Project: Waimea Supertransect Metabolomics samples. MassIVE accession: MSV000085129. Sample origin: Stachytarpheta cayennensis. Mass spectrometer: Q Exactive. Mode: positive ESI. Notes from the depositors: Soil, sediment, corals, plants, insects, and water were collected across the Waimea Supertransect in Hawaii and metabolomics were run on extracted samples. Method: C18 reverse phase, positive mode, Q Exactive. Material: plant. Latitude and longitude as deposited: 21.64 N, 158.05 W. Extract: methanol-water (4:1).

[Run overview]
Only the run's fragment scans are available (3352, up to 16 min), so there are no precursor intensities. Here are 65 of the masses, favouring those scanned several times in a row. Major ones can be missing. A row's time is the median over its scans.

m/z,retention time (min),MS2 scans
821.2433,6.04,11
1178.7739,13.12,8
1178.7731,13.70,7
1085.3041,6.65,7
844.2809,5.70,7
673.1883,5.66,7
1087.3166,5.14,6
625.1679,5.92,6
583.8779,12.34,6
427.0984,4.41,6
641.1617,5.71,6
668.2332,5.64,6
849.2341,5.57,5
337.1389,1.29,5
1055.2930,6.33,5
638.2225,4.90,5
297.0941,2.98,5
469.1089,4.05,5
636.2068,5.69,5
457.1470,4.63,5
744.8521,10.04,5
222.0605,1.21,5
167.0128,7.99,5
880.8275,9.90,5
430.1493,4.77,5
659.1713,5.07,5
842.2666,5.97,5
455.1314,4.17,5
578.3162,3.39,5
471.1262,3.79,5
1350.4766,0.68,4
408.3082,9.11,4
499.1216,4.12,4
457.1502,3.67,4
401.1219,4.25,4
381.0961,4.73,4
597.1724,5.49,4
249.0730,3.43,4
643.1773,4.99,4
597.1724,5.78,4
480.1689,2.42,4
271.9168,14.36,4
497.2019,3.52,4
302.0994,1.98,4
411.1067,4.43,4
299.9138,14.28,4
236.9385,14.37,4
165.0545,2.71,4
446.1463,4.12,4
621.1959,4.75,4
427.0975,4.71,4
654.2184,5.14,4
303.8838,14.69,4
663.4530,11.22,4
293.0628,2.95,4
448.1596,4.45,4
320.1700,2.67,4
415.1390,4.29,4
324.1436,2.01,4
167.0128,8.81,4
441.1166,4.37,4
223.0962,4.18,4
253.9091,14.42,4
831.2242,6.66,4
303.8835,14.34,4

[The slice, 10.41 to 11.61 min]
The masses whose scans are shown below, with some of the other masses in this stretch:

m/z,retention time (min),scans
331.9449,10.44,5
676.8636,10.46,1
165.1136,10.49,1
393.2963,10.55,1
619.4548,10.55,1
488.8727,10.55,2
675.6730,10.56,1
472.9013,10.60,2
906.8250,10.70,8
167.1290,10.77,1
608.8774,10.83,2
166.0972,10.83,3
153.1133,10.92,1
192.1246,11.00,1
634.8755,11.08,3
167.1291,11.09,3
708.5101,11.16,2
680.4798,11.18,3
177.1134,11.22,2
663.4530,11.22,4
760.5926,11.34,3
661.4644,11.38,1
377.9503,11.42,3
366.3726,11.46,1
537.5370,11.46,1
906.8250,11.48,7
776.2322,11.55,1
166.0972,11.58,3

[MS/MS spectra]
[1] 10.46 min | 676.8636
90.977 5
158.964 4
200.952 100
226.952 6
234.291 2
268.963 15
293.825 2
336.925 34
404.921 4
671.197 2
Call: Reads as inorganic or metal-containing ion.

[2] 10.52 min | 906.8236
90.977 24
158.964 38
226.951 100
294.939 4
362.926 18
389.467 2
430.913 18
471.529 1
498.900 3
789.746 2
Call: Reads as salt cluster ion. A better scan would help confirm this.

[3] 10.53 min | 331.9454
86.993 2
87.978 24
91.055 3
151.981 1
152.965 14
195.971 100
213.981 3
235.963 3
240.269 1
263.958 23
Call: Reads as inorganic or metal-containing ion.

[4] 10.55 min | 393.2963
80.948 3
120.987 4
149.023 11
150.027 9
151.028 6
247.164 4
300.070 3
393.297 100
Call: Ion formula probably C22H42NaO4+. A better scan would help confirm this.

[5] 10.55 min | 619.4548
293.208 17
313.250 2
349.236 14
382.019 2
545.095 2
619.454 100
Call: Likely formula C35H64O7 ([M+Na]+, ion C35H64NaO7+).
Peak assignments: m/z 293.208 C16H30NaO3+ | m/z 313.250 C20H34NaO+ | m/z 349.236 C19H34NaO4+ | m/z 619.454 C35H64NaO7+ (precursor)
Possible structures for C35H64O7 [M+Na]+ (probability): 28% Annonacin, CCCCCCCCCCCCC(O)C1CCC(C(O)CCCCC(O)CCCCCC(O)CC2=CC(C)OC2=O)O1 | 6% Goniothalamicin, CCCCCCCCCCCCCCC(O)C1CCC(C(O)CCC(O)CCCCCC(O)CC2=CC(C)OC2=O)O1 | 3% CCCCCCCCCCCCC(O)C1CCC(C(O)CCCCC(O)CCCCCC2CC(CC(C)=O)C(=O)O2)O1 | 63% something else

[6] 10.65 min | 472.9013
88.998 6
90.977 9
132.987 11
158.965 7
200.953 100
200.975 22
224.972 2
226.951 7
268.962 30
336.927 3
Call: Reads as inorganic or metal-containing ion.

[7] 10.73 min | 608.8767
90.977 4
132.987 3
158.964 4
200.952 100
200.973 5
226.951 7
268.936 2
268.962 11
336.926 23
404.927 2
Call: Reads as inorganic or metal-containing ion.

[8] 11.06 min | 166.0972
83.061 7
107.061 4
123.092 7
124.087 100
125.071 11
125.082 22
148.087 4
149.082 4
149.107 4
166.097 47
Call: Likely formula C8H11N3O ([M+H]+, ion C8H12N3O+).
Peak assignments: m/z 83.061 C4H7N2+ loss of C4H5NO | m/z 107.061 C6H7N2+ loss of C2H5NO | m/z 123.092 C7H11N2+ loss of HNCO | m/z 124.087 C6H10N3+ loss of C2H2O | m/z 125.071 C6H9N2O+ loss of C2H3N | m/z 148.087 C8H10N3+ loss of H2O | m/z 166.097 C8H12N3O+ (precursor)
Possible structures for C8H11N3O [M+H]+ (probability): 9% N-(2,5-dimethylpyrimidin-4-yl)acetamide, CC(=O)Nc1nc(C)ncc1C (in silico) | 4% CC(=O)Nc1cnc(C)nc1C (in silico) | 4% CC(=O)Nc1nc(C)cnc1C (in silico) | 83% something else

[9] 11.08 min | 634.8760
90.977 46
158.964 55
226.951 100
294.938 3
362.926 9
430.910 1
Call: Reads as salt cluster ion.

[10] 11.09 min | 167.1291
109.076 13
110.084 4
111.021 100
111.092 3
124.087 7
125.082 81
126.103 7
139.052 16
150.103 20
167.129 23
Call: Likely formula C8H14N4 ([M+H]+, ion C8H15N4+).

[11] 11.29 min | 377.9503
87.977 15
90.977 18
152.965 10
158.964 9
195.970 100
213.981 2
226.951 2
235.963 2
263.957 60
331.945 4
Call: Reads as inorganic or metal-containing ion.

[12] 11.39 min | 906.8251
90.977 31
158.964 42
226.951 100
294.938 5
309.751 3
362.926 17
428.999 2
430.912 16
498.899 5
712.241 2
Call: Reads as salt cluster ion. A better scan would help confirm this.

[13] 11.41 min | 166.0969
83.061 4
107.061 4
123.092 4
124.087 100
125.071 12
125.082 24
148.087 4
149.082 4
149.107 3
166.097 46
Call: Likely formula C8H11N3O ([M+H]+, ion C8H12N3O+).
Peak assignments: m/z 83.061 C4H7N2+ loss of C4H5NO | m/z 107.061 C6H7N2+ loss of C2H5NO | m/z 124.087 C6H10N3+ loss of C2H2O | m/z 125.071 C6H9N2O+ loss of C2H3N | m/z 148.087 C8H10N3+ loss of H2O | m/z 166.097 C8H12N3O+ (precursor)
Possible structures for C8H11N3O [M+H]+ (probability): 9% N-(2,5-dimethylpyrimidin-4-yl)acetamide, CC(=O)Nc1nc(C)ncc1C (in silico) | 4% CC(=O)Nc1cnc(C)nc1C (in silico) | 4% CC(=O)Nc1nc(C)cnc1C (in silico) | 83% something else

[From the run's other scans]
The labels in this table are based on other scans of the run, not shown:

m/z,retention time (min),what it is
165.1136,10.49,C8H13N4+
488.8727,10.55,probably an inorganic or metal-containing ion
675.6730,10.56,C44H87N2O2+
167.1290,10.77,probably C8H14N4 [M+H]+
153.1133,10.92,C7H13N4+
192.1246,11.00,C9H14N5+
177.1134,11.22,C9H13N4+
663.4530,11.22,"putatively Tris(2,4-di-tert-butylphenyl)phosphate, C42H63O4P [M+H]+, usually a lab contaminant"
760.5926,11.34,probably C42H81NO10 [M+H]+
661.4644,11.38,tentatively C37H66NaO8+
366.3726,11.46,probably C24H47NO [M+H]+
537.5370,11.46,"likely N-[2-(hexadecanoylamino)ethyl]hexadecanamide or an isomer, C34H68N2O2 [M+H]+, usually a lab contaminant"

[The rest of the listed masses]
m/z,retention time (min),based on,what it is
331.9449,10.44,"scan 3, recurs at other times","probably an inorganic or metal-containing ion (perhaps background, or a peak's tail)"
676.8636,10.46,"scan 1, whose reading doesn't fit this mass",unassigned
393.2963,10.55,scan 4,tentatively C22H42NaO4+
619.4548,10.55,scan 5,probably C35H64O7 [M+Na]+
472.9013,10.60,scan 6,probably an inorganic or metal-containing ion
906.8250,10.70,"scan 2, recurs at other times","probably a salt cluster ion (perhaps background, or a peak's tail)"
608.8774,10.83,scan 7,probably an inorganic or metal-containing ion
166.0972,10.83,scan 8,probably C8H11N3O [M+H]+
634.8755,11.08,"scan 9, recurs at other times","probably a salt cluster ion (perhaps background, or a peak's tail)"
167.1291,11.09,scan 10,probably C8H14N4 [M+H]+
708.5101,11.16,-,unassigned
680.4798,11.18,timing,"probably [M+NH4]+ of the molecule that gives 663.4530 (putatively Tris(2,4-di-tert-butylphenyl)phosphate), usually a lab contaminant"
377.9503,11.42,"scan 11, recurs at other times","probably an inorganic or metal-containing ion (perhaps background, or a peak's tail)"
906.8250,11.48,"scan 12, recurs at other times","probably a salt cluster ion (perhaps background, or a peak's tail)"
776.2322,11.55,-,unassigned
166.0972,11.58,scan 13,probably C8H11N3O [M+H]+

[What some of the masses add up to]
- At 11.22 min, 2 masses probably come from one molecule, putatively Tris(2,4-di-tert-butylphenyl)phosphate (C42H63O4P), usually a lab contaminant: 663.4530 [M+H]+ and 680.4798 [M+NH4]+.